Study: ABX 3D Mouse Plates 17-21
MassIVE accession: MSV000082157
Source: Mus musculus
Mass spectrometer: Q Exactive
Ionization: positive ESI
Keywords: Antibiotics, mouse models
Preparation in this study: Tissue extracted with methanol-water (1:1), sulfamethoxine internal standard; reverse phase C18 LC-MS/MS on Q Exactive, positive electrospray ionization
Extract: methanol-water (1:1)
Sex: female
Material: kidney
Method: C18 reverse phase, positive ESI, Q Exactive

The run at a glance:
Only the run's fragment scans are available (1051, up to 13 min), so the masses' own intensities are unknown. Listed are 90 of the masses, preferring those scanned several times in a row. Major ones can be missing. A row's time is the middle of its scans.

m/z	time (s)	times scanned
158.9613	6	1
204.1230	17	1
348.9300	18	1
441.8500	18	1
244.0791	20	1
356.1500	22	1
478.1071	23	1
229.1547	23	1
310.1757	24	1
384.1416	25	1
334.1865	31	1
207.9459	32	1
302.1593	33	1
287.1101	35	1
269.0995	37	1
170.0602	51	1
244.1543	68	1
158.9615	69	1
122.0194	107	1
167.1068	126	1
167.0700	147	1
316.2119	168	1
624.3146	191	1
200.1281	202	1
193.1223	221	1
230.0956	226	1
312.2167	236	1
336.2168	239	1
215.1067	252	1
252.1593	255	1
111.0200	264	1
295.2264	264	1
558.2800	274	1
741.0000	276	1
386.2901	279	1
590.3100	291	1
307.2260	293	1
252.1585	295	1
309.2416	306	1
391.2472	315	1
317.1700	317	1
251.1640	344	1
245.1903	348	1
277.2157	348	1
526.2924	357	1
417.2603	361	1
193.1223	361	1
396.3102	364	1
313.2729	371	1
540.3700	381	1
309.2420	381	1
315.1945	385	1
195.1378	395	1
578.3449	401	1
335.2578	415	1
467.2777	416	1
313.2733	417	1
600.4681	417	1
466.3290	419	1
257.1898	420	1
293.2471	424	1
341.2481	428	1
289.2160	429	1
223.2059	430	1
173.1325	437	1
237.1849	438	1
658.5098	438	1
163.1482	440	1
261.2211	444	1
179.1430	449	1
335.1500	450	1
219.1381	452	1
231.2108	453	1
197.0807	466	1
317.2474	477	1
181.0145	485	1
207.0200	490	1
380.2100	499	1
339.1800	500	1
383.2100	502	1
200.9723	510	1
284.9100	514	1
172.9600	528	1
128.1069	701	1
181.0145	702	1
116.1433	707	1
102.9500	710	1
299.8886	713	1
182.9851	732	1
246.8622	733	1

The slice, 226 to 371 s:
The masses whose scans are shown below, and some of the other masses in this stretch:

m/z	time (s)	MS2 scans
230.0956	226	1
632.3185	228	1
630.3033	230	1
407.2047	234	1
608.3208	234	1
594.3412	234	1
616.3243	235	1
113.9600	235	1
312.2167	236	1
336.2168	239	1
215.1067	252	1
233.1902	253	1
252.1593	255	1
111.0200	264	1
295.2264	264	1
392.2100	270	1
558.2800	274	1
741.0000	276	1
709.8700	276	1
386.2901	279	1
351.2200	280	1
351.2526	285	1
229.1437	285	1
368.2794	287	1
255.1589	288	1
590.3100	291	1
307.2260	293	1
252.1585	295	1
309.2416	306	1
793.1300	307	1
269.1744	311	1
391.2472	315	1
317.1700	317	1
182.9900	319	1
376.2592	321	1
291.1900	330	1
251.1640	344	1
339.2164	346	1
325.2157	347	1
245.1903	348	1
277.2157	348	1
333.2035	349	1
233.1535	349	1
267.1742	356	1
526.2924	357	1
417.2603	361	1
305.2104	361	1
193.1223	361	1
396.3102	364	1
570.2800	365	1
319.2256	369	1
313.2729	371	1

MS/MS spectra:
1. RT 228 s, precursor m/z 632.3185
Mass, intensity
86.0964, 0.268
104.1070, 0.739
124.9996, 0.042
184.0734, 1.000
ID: Low-mass fragments fit 104.1070 C5H14NO+, 86.0964 C5H12N+. Possible markers: 104.1070 (choline). Formula candidates: C35H47NNaO8+ 0.33.

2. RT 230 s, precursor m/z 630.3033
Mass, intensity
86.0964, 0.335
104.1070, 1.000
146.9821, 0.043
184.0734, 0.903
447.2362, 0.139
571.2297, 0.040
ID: Low-mass fragments fit 104.1070 C5H14NO+, 86.0964 C5H12N+. Possible markers: 104.1070 (choline). Formula candidates: C35H45NNaO8+ 0.18.

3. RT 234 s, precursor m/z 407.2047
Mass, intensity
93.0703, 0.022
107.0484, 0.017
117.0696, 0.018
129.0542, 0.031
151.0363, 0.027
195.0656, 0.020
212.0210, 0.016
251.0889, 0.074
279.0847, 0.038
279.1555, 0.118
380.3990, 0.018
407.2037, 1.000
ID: Best ion formula, uncertain: C20H32NaO7+. A better scan would help confirm this. Estimated probability 0.70.
Fragment ions:
  93.0703 = C7H9+
  107.0484 = C7H7O+
  117.0696 = C9H9+
  129.0542 = C6H9O3+
  151.0363 = C6H8NaO3+
  195.0656 = C10H11O4+
  251.0889 = C11H16NaO5+
  279.0847 = C12H16NaO6+
  407.2037 = C20H32NaO7+ precursor

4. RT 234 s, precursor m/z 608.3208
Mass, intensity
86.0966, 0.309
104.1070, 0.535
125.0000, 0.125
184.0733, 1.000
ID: Low-mass fragments fit 104.1070 C5H14NO+, 86.0966 C5H12N+. Possible markers: 104.1070 (choline). Formula candidates: C28H51NO11P+ 0.14; C33H47NNaO8+ 0.09.

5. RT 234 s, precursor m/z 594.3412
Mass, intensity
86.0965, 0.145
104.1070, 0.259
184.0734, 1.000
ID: Best ion formula, uncertain: C28H53NO10P+. A better scan would help confirm this. Estimated probability 0.70.
Fragment ions:
  86.0965 = C5H12N+
  104.1070 = C5H14NO+
  184.0734 = C5H15NO4P+

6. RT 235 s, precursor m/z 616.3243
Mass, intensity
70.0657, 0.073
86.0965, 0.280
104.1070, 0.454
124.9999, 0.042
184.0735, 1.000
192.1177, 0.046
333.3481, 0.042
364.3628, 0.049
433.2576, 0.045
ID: A weak lead: LPC 22:6;O3, C30H50NO10P, [M+H]+. Estimated probability 0.64.
Fragment ions:
  70.0657 = C4H8N+
  86.0965 = C5H12N+
  104.1070 = C5H14NO+
  124.9999 = C2H6O4P+
  184.0735 = C5H15NO4P+

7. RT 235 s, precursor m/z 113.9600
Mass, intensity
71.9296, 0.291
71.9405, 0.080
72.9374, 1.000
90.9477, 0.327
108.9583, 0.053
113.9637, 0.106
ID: Likely inorganic or metal-containing ion. Estimated probability 0.80.

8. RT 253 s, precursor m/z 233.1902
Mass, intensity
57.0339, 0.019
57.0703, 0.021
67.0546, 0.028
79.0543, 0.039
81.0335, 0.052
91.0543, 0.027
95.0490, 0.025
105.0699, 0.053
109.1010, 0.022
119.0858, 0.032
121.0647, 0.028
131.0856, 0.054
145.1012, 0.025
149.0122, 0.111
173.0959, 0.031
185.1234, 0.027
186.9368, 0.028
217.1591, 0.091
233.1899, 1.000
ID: Best ion formula, uncertain: C16H25O+. Estimated probability 0.56.
Fragment ions:
  57.0339 = C3H5O+
  57.0703 = C4H9+
  67.0546 = C5H7+
  79.0543 = C6H7+
  81.0335 = C5H5O+
  91.0543 = C7H7+
  95.0490 = C6H7O+
  105.0699 = C8H9+
  109.1010 = C8H13+
  119.0858 = C9H11+
  121.0647 = C8H9O+
  131.0856 = C10H11+
  145.1012 = C11H13+ loss of C5H12O
  217.1591 = C15H21O+ loss of CH4
  233.1899 = C16H25O+ precursor

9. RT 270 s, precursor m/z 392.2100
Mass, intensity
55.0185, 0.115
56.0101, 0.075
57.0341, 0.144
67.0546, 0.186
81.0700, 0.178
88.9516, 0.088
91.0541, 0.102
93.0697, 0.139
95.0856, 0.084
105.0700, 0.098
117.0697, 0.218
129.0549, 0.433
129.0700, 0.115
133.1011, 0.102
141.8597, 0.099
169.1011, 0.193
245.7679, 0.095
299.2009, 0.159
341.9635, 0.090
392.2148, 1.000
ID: Low-mass fragments fit 169.1011 C13H13+, 133.1011 C10H13+, 129.0700 C10H9+, 129.0549 C6H9O3+, 117.0697 C9H9+, 105.0700 C8H9+, 95.0856 C7H11+, 93.0697 C7H9+, 91.0541 C7H7+, 81.0700 C6H9+, 67.0546 C5H7+, 57.0341 C3H5O+. Possible markers: 91.0541 (benzyl or tropylium). Formula candidates: C20H31N3O3P+ 0.47.

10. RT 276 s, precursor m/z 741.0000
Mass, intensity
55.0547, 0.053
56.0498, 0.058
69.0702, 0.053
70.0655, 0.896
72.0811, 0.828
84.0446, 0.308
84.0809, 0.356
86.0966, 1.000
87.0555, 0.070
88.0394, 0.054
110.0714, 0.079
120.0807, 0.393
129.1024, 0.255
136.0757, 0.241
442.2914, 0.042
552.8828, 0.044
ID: Low-mass fragments fit 136.0757 C8H10NO+, 129.1024 C6H13N2O+, 120.0807 C8H10N+, 110.0714 C5H8N3+, 88.0394 C3H6NO2+, 87.0555 C3H7N2O+, 86.0966 C5H12N+, 84.0809 C5H10N+, 84.0446 C4H6NO+, 72.0811 C4H10N+, 70.0655 C4H8N+, 69.0702 C5H9+, 56.0498 C3H6N+, 55.0547 C4H7+. Possible markers: 136.0757 (tyrosine immonium), 120.0807 (phenylalanine immonium), 86.0966 (leucine or isoleucine immonium).

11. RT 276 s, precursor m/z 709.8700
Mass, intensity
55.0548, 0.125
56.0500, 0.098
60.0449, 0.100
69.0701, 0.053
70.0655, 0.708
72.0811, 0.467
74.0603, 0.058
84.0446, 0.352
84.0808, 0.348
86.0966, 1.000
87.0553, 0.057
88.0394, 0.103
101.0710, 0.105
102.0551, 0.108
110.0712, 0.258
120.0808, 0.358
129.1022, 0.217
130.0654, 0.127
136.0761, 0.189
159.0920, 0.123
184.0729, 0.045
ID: Low-mass fragments fit 159.0920 C10H11N2+, 136.0761 C8H10NO+, 130.0654 C9H8N+, 129.1022 C6H13N2O+, 120.0808 C8H10N+, 110.0712 C5H8N3+, 102.0551 C4H8NO2+, 101.0710 C4H9N2O+, 88.0394 C3H6NO2+, 87.0553 C3H7N2O+, 86.0966 C5H12N+, 84.0808 C5H10N+, 84.0446 C4H6NO+, 74.0603 C3H8NO+, 72.0811 C4H10N+, 70.0655 C4H8N+, 69.0701 C5H9+, 60.0449 C2H6NO+, 56.0500 C3H6N+, 55.0548 C4H7+. Possible markers: 136.0761 (tyrosine immonium), 120.0808 (phenylalanine immonium), 110.0712 (histidine immonium).

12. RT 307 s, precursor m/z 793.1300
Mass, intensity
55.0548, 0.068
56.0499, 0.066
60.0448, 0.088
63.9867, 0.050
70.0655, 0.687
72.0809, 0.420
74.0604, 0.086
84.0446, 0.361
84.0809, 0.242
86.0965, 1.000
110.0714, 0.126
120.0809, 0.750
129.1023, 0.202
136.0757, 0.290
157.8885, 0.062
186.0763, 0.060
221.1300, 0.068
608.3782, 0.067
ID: Low-mass fragments fit 136.0757 C8H10NO+, 129.1023 C6H13N2O+, 120.0809 C8H10N+, 110.0714 C5H8N3+, 86.0965 C5H12N+, 84.0809 C5H10N+, 84.0446 C4H6NO+, 74.0604 C3H8NO+, 72.0809 C4H10N+, 70.0655 C4H8N+, 60.0448 C2H6NO+, 56.0499 C3H6N+. Possible markers: 136.0757 (tyrosine immonium), 120.0809 (phenylalanine immonium), 86.0965 (leucine or isoleucine immonium).

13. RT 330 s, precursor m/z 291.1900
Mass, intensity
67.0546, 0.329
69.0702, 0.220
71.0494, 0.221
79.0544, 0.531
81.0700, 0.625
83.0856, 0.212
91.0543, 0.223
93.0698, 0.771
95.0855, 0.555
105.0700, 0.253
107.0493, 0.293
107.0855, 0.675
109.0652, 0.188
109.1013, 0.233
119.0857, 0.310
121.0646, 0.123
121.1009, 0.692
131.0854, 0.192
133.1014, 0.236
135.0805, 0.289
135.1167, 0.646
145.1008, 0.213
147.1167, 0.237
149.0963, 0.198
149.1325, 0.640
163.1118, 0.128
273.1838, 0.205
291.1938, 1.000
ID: Low-mass fragments fit 149.1325 C11H17+, 147.1167 C11H15+, 145.1008 C11H13+, 135.1167 C10H15+, 133.1014 C10H13+, 131.0854 C10H11+, 121.1009 C9H13+, 119.0857 C9H11+, 109.1013 C8H13+, 107.0855 C8H11+, 105.0700 C8H9+, 95.0855 C7H11+, 93.0698 C7H9+, 91.0543 C7H7+, 83.0856 C6H11+, 81.0700 C6H9+, 79.0544 C6H7+, 71.0494 C4H7O+, 69.0702 C5H9+, 67.0546 C5H7+. Possible markers: 91.0543 (benzyl or tropylium).

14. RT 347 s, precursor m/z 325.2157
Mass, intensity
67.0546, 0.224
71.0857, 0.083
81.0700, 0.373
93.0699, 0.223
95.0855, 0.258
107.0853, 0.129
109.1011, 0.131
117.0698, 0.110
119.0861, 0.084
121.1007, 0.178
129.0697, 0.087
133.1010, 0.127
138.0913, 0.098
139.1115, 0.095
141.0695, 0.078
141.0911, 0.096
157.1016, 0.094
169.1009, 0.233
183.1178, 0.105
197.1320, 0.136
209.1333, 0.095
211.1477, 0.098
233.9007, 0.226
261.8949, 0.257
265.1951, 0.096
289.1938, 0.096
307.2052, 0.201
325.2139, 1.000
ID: Precursor loses H2O to 307.2052, 2 H2O to 289.1938, C2H4O2 to 265.1951. Low-mass fragments fit 169.1009 C13H13+, 157.1016 C12H13+, 141.0911 C8H13O2+, 141.0695 C11H9+, 139.1115 C9H15O+, 133.1010 C10H13+, 129.0697 C10H9+, 121.1007 C9H13+, 119.0861 C9H11+, 117.0698 C9H9+, 109.1011 C8H13+, 107.0853 C8H11+, 95.0855 C7H11+, 93.0699 C7H9+, 81.0700 C6H9+, 71.0857 C5H11+, 67.0546 C5H7+.

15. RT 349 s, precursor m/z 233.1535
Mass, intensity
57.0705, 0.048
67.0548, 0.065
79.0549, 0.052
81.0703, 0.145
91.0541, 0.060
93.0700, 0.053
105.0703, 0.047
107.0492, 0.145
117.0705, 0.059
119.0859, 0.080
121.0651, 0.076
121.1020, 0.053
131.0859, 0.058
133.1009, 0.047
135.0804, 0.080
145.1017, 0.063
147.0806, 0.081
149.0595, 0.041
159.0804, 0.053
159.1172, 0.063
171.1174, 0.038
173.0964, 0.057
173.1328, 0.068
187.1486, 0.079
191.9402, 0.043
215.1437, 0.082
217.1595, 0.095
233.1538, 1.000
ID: The ion is C15H21O2+. Estimated probability 1.00.
Fragment ions:
  57.0705 = C4H9+
  67.0548 = C5H7+
  79.0549 = C6H7+
  81.0703 = C6H9+
  91.0541 = C7H7+
  93.0700 = C7H9+
  105.0703 = C8H9+
  107.0492 = C7H7O+
  117.0705 = C9H9+
  119.0859 = C9H11+
  121.0651 = C8H9O+
  121.1020 = C9H13+
  131.0859 = C10H11+
  133.1009 = C10H13+
  135.0804 = C9H11O+ loss of C6H10O
  145.1017 = C11H13+ loss of C4H8O2
  147.0806 = C10H11O+ loss of C5H10O
  149.0595 = C9H9O2+ loss of C6H12
  159.0804 = C11H11O+ loss of C4H10O
  159.1172 = C12H15+ loss of C3H6O2
  171.1174 = C13H15+ loss of C2H6O2
  173.0964 = C12H13O+ loss of C3H8O
  173.1328 = C13H17+ loss of C2H4O2
  187.1486 = C14H19+ loss of CH2O2
  215.1437 = C15H19O+ loss of H2O
  233.1538 = C15H21O2+ precursor

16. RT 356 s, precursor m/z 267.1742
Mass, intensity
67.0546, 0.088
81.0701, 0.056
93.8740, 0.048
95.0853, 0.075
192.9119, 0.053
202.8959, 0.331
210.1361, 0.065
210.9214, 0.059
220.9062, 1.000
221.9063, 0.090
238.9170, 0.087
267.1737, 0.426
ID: The ion is C19H23O+. Another ion of the same compound would help confirm this. Some main peaks are unassigned, so the spectrum may be mixed.

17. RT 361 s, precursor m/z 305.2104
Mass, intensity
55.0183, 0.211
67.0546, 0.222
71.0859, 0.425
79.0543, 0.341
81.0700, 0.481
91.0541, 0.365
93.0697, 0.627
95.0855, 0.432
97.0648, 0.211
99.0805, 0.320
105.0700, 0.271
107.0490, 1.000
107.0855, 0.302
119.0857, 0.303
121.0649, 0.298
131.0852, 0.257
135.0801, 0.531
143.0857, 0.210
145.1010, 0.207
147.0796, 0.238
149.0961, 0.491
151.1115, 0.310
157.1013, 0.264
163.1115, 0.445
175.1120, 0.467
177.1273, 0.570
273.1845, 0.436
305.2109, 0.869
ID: Level 3: related to FA 18:4, with +CO (+27.9949 Da). That gives C19H28O3 ([M+H]+). The formula is firmer than the structure.
Fragment ions:
  67.0546 = C5H7+
  71.0859 = C5H11+
  79.0543 = C6H7+
  81.0700 = C6H9+
  91.0541 = C7H7+
  93.0697 = C7H9+
  95.0855 = C7H11+
  97.0648 = C6H9O+
  99.0805 = C6H11O+
  105.0700 = C8H9+
  107.0490 = C7H7O+
  107.0855 = C8H11+
  119.0857 = C9H11+
  121.0649 = C8H9O+
  131.0852 = C10H11+
  135.0801 = C9H11O+
  143.0857 = C11H11+
  145.1010 = C11H13+
  147.0796 = C10H11O+
  149.0961 = C10H13O+
  151.1115 = C10H15O+
  157.1013 = C12H13+
  163.1115 = C11H15O+
  175.1120 = C12H15O+
  177.1273 = C12H17O+
  305.2109 = C19H29O3+ precursor

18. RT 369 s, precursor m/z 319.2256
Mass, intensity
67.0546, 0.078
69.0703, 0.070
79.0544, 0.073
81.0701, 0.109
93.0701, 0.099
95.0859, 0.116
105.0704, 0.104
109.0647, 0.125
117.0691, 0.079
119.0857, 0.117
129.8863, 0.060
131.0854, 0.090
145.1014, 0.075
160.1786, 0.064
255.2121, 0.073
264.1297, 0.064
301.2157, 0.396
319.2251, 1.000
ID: The ion is C20H31O3+. Estimated probability 1.00.
Fragment ions:
  67.0546 = C5H7+
  69.0703 = C5H9+
  79.0544 = C6H7+
  81.0701 = C6H9+
  93.0701 = C7H9+
  95.0859 = C7H11+
  105.0704 = C8H9+
  109.0647 = C7H9O+
  117.0691 = C9H9+
  119.0857 = C9H11+
  131.0854 = C10H11+
  145.1014 = C11H13+
  301.2157 = C20H29O2+ loss of H2O
  319.2251 = C20H31O3+ precursor

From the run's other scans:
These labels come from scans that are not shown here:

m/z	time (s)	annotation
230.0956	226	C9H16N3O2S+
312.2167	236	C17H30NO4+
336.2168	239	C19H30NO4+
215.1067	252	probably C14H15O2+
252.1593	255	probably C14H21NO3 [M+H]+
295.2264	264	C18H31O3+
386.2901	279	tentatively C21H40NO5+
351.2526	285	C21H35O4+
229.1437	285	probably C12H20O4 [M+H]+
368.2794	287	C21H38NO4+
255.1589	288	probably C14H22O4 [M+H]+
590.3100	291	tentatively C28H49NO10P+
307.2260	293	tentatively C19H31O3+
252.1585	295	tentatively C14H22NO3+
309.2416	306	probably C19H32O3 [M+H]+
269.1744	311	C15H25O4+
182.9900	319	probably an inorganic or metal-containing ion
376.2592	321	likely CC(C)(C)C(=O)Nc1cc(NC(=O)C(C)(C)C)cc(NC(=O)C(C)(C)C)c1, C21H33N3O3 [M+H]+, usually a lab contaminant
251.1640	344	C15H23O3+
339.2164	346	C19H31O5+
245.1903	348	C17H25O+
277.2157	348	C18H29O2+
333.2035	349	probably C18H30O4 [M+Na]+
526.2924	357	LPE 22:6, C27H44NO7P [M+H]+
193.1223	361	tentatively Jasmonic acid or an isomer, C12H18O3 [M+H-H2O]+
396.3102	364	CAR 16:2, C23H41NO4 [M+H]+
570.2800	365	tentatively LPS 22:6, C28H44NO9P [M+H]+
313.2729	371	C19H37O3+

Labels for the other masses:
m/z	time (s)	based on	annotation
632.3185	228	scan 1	unknown
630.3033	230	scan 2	unknown
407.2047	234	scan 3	tentatively C20H32NaO7+
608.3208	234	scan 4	unknown
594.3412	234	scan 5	tentatively C28H53NO10P+
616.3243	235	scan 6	tentatively LPC 22:6;O3, C30H50NO10P [M+H]+
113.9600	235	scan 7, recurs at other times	probably an inorganic or metal-containing ion (perhaps background, or a peak's tail)
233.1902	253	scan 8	tentatively C16H25O+
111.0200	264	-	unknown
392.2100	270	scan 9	unknown
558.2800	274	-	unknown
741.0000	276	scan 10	unknown
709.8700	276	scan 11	unknown
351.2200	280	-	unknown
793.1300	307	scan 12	unknown
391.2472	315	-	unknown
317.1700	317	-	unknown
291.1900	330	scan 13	unknown
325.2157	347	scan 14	unknown
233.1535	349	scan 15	C15H21O2+
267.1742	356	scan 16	probably C19H23O+ (the spectrum may be mixed)
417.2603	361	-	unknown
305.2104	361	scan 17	probably C19H28O3 [M+H]+
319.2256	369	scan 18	C20H31O3+